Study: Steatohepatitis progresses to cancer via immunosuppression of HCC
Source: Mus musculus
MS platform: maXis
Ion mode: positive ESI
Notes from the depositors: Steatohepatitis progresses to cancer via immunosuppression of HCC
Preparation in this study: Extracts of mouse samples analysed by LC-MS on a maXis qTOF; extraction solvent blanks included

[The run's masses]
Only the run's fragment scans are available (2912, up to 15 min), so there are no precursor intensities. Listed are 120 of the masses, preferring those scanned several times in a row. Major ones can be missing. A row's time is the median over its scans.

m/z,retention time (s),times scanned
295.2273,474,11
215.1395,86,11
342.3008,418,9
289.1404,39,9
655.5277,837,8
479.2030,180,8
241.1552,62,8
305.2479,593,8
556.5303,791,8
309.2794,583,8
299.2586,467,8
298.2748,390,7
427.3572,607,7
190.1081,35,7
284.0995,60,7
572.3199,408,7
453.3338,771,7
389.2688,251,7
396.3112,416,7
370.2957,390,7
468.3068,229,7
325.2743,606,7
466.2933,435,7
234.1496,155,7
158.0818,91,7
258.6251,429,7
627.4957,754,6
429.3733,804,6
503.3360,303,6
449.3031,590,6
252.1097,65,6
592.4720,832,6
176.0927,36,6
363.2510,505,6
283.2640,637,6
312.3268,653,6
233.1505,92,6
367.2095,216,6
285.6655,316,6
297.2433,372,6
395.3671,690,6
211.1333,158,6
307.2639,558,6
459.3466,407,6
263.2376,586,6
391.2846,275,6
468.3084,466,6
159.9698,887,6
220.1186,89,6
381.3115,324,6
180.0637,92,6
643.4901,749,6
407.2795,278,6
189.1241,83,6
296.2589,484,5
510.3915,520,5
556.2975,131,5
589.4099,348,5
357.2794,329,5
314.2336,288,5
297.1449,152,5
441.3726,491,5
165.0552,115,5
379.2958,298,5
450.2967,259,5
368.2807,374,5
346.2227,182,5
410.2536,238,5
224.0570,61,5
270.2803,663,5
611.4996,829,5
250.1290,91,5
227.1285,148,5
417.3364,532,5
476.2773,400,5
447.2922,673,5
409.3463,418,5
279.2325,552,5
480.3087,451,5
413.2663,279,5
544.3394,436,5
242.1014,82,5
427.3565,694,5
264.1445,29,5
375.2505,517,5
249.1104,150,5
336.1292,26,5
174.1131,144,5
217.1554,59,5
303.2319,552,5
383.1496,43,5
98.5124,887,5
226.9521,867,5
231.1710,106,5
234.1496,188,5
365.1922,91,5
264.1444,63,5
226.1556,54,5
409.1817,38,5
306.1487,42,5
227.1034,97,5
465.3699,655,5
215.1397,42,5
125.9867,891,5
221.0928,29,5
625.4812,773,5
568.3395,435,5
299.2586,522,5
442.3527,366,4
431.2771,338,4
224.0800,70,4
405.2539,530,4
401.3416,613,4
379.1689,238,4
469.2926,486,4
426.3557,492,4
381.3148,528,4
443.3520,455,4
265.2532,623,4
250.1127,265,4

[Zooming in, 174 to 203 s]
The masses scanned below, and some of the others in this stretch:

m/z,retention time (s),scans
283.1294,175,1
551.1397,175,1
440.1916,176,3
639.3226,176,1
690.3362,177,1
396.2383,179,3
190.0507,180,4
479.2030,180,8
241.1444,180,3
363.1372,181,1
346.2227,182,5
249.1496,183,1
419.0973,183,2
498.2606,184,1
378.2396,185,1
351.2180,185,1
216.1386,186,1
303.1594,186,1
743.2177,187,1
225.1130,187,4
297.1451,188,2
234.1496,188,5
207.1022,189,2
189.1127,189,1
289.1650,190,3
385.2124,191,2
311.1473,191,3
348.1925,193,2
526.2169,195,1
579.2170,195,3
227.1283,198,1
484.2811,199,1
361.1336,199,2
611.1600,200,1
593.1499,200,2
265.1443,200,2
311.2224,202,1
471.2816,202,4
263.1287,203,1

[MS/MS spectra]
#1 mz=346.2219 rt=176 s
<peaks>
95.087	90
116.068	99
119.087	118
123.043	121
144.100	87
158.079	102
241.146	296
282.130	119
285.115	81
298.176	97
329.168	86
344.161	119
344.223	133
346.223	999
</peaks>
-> Ion formula probably C17H32NO6+. This spectrum alone may not be enough to confirm it.

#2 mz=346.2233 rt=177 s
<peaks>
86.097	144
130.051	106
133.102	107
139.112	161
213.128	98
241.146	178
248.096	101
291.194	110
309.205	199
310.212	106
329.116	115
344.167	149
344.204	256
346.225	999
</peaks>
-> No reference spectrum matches. Formula: undetermined. By mass alone: 133.102 C10H13+, 86.097 C5H12N+.

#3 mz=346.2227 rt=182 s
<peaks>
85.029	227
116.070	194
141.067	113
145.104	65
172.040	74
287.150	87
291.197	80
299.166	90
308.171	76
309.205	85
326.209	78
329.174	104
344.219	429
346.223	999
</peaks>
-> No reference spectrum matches. Formula: undetermined. Mass differences fit C3H9N to 287.150. By mass alone: 116.070 C5H10NO2+, 85.029 C4H5O2+.

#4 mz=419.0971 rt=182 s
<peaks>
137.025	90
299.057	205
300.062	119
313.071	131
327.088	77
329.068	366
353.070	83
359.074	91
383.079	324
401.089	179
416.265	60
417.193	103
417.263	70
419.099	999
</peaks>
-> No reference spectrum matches. Formula: undetermined. Mass differences fit H2O to 401.089.

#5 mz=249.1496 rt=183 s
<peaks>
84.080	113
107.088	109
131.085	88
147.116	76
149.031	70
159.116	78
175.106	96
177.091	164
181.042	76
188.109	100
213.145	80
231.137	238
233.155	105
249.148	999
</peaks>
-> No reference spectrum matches. Formula: undetermined. By mass alone: 131.085 C10H11+.

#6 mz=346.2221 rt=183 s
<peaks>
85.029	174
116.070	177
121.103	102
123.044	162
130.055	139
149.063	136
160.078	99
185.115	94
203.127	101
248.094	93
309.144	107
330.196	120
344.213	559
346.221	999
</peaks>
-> Ion formula probably C17H32NO6+. This spectrum alone may not be enough to confirm it.

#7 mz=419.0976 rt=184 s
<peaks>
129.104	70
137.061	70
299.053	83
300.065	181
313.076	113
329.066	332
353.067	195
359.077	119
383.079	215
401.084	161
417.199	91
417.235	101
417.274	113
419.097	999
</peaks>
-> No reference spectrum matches. Formula: undetermined. Mass differences fit 2 H2O to 383.079, C2H4O2 to 359.077.

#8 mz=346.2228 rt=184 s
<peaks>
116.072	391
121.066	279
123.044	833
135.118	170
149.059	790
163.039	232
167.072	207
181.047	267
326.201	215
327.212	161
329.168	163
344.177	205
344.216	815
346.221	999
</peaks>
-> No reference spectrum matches. Formula: undetermined. By mass alone: 135.118 C10H15+, 121.066 C8H9O+.

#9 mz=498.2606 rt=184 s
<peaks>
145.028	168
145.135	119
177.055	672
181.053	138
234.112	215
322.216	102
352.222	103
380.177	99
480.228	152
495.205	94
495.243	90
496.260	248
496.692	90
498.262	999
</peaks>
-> Likely Di-feruloyl-spermidine, COc1cc(C=CC(=O)NCCCCNCCCNC(=O)C=Cc2ccc(O)c(OC)c2)ccc1O or a close isomer (C27H35N3O6, [M+H]+).
Chance of each structure for C27H35N3O6 [M+H]+:
  Di-feruloyl-spermidine, COc1cc(C=CC(=O)NCCCCNCCCNC(=O)C=Cc2ccc(O)c(OC)c2)ccc1O (0.43)
  COc1cc(C=CC(=O)NCCCCN(CCCN)C(=O)C=Cc2ccc(O)c(OC)c2)ccc1O (0.10)
  COc1cc(C=CC(=O)NCCCN(CCCCN)C(=O)C=Cc2ccc(O)c(OC)c2)ccc1O (0.07)
  COc1cc(C=CC(=O)N(CCCCNCCCN)C(=O)C=Cc2ccc(O)c(OC)c2)ccc1O (0.04)
  other (0.36)
Peak assignments:
  145.135 = C7H17N2O+
  177.055 = C10H9O3+
  181.053 = C12H7NO+•
  234.112 = C13H16NO3+
  322.216 = C22H28NO+
  352.222 = C18H30N3O4+
  380.177 = C25H22N3O+
  480.228 = C27H32N2O6+•
  498.262 = C27H36N3O6+ (precursor)

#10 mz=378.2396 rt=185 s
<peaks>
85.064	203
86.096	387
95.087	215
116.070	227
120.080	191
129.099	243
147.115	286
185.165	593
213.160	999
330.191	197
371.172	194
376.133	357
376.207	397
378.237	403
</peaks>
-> Ion formula probably C20H32N3O4+.

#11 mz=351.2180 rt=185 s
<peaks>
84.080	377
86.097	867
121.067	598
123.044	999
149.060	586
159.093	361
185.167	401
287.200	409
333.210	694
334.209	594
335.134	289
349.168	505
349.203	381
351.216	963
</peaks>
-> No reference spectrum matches. Formula: undetermined. Mass differences fit H2O to 333.210. By mass alone: 86.097 C5H12N+, 84.080 C5H10N+.

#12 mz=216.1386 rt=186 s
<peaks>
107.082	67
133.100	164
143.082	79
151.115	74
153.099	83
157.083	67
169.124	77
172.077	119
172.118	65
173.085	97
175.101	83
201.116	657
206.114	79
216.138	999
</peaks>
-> C14H18NO+; most likely C14H17NO as [M+H]+. No structure assigned.
Peak assignments:
  172.077 = C11H10NO+
  173.085 = C11H11NO+•
  201.116 = C13H15NO+•
  216.138 = C14H18NO+ (precursor)

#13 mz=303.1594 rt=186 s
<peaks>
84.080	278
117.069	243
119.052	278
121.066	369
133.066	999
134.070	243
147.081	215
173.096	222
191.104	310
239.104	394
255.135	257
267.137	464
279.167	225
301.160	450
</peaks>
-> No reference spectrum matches. Formula: undetermined. Mass differences fit 2 H2O to 267.137. By mass alone: 121.066 C8H9O+, 84.080 C5H10N+.

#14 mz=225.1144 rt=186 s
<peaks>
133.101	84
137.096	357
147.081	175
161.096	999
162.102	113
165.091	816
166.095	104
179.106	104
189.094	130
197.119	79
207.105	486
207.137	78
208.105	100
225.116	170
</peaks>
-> Ion formula probably C12H17O4+.
Peak assignments:
  133.101 = C10H13+
  137.096 = C9H13O+
  147.081 = C10H11O+
  161.096 = C11H13O+
  165.091 = C10H13O2+
  179.106 = C11H15O2+

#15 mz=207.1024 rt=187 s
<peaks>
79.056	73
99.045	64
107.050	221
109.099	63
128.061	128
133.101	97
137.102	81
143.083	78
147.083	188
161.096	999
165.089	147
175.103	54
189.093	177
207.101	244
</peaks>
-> C12H15O3+; most likely C12H14O3 as [M+H]+. No structure assigned. A better scan would help confirm this.
Peak assignments:
  79.056 = C6H7+
  99.045 = C5H7O2+
  107.050 = C7H7O+
  133.101 = C10H13+
  161.096 = C11H13O+
  207.101 = C12H15O3+ (precursor)

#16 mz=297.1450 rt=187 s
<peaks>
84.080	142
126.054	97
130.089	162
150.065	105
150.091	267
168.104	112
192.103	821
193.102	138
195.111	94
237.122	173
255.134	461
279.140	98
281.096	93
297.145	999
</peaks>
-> Ion formula probably C14H21N2O5+.
Peak assignments:
  84.080 = C5H10N+
  126.054 = C6H8NO2+
  150.091 = C9H12NO+
  192.103 = C11H14NO2+
  237.122 = C12H17N2O3+
  255.134 = C12H19N2O4+
  297.145 = C14H21N2O5+ (precursor)

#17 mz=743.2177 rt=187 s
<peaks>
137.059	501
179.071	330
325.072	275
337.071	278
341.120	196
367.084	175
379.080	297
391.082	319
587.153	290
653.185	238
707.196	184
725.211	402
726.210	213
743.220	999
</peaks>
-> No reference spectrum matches. Ranked ion formulas (unconfirmed): C34H40NaO17+, score 0.22. Mass differences fit H2O to 725.211, 2 H2O to 707.196.

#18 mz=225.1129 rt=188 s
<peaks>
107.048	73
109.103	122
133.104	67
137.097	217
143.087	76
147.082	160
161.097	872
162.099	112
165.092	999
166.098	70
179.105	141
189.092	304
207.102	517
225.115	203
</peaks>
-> Composition C12H17O4+; not identified further.
Peak assignments:
  137.097 = C9H13O+
  147.082 = C10H11O+
  161.097 = C11H13O+
  165.092 = C10H13O2+
  189.092 = C12H13O2+
  207.102 = C12H15O3+
  225.115 = C12H17O4+ (precursor)

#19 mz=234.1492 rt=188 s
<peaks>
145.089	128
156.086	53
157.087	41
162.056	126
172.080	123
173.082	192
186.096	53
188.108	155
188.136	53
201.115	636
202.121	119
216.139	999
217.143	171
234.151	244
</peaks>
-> Composition C14H20NO2+; not identified further.
Peak assignments:
  145.089 = C10H11N+•
  162.056 = C9H8NO2+
  188.108 = C12H14NO+
  201.115 = C13H15NO+•
  216.139 = C14H18NO+
  234.151 = C14H20NO2+ (precursor)

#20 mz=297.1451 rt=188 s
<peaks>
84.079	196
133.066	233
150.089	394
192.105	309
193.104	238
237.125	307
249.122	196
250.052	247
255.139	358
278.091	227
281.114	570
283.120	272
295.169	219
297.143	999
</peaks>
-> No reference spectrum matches. Formula: undetermined. Mass differences fit C2H4O2 to 237.125.

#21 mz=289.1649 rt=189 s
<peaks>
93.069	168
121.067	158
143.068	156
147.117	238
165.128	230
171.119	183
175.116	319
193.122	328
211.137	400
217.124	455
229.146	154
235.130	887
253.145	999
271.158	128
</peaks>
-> Ion formula probably C14H25O6+.

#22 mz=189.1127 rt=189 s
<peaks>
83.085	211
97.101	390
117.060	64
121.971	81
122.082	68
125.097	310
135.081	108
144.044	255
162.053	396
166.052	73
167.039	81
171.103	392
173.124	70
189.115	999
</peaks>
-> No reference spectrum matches. Formula: undetermined. Mass differences fit H2O to 171.103, 3 H2O to 135.081, CH2O2 + H2O to 125.097. By mass alone: 125.097 C8H13O+, 97.101 C7H13+, 83.085 C6H11+.

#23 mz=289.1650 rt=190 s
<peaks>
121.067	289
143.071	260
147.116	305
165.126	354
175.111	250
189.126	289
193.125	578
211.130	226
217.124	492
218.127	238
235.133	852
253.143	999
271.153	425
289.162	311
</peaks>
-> C14H25O6+; most likely C14H24O6 as [M+H]+. No structure assigned.
Peak assignments:
  143.071 = C7H11O3+
  175.111 = C12H15O+
  189.126 = C13H17O+
  217.124 = C14H17O2+
  235.133 = C14H19O3+
  253.143 = C14H21O4+
  271.153 = C14H23O5+
  289.162 = C14H25O6+ (precursor)

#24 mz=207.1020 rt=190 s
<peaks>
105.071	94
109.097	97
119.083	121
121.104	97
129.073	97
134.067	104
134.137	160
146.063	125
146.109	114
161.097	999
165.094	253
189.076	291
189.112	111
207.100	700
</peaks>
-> C12H15O3+; most likely C12H14O3 as [M+H]+. No structure assigned.

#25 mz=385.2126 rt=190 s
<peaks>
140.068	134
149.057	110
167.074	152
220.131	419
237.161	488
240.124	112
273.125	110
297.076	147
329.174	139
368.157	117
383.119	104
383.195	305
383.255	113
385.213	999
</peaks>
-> Ion formula probably C22H29N2O4+.

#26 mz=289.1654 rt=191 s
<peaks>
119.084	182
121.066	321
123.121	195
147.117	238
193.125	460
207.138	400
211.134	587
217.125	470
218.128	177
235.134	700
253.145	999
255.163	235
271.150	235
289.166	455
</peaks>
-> Ion formula probably C14H25O6+. A better scan would help confirm this.

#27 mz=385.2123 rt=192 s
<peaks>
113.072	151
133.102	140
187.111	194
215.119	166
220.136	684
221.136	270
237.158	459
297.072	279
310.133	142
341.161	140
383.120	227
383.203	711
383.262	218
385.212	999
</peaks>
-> Ion formula probably C22H29N2O4+. A better scan would help confirm this.

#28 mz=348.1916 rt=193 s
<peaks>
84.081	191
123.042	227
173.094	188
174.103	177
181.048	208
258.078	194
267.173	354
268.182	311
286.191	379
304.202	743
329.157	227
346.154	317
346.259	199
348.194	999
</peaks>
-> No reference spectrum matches. Ranked ion formulas (unconfirmed): C18H26N3O4+, score 0.20. Mass differences fit CO2 to 304.202. By mass alone: 84.081 C5H10N+.

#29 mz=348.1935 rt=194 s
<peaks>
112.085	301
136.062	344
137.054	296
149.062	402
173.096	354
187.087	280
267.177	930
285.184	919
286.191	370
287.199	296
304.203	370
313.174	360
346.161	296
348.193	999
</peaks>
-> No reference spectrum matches. Formula: undetermined. Mass differences fit CO2 to 304.203.

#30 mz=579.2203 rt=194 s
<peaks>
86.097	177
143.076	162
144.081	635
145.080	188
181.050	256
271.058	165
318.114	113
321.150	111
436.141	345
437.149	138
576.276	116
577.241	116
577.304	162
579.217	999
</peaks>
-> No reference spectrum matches. Formula: undetermined. By mass alone: 144.081 C10H10N+, 86.097 C5H12N+.

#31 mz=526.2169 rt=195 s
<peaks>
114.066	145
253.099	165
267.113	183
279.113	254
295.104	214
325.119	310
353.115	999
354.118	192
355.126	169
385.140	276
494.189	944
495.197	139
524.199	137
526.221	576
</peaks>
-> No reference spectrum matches. Formula: undetermined. Mass differences fit CH4O to 494.189.

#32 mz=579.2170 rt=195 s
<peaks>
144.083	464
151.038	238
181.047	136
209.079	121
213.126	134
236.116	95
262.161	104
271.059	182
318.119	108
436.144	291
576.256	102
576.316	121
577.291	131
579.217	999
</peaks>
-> Formula only (level 4): C32H32F2N2O4S, [M+H]+.
Peak assignments:
  144.083 = C7H11FNO+
  151.038 = C6H9F2S+
  181.047 = C10H7F2O+
  579.217 = C32H33F2N2O4S+ (precursor)

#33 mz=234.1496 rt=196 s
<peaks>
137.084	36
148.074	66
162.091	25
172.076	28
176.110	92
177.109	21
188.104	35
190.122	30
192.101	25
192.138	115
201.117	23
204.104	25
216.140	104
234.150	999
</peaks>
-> Composition C14H20NO2+; not identified further. A better scan would help confirm this.

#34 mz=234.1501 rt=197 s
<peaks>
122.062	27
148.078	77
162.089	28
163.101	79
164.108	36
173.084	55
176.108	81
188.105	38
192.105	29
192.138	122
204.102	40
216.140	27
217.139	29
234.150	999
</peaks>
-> Composition C14H20NO2+; not identified further.

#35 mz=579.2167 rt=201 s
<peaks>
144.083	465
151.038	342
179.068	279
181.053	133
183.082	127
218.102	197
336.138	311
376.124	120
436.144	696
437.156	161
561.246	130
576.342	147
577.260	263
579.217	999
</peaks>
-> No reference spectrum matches. Formula: undetermined.

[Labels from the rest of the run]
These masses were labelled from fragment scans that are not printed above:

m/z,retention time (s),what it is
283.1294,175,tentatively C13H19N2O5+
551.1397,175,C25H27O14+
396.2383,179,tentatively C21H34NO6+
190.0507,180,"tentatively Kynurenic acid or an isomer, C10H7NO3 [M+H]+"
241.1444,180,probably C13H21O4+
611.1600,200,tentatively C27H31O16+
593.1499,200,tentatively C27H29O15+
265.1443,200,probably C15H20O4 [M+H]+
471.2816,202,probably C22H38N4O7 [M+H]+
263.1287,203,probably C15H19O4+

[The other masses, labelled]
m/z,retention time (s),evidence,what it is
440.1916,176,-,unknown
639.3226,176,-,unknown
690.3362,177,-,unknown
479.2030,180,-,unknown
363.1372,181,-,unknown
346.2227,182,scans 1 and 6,tentatively C17H32NO6+
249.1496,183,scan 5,unknown
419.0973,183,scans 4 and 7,unknown
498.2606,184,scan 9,"likely Di-feruloyl-spermidine or an isomer, C27H35N3O6 [M+H]+"
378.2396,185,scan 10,tentatively C20H32N3O4+
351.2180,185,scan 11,unknown
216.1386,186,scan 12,probably C14H17NO [M+H]+
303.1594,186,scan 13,unknown
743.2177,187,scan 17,unknown
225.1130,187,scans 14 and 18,tentatively C12H17O4+
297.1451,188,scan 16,tentatively C14H21N2O5+
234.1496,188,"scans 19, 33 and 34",C14H20NO2+
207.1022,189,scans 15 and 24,probably C12H14O3 [M+H]+
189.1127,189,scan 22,unknown
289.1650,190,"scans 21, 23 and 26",probably C14H24O6 [M+H]+
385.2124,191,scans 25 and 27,tentatively C22H29N2O4+
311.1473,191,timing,probably [M+Na]+ of the molecule that gives 289.1650 (C14H24O6)
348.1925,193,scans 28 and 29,unknown
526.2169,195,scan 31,unknown
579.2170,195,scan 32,probably C32H32F2N2O4S [M+H]+
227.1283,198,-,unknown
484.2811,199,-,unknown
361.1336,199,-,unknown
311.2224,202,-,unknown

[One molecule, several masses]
- At 190 s, 2 masses probably come from one molecule, C14H24O6: 289.1650 [M+H]+ and 311.1473 [M+Na]+.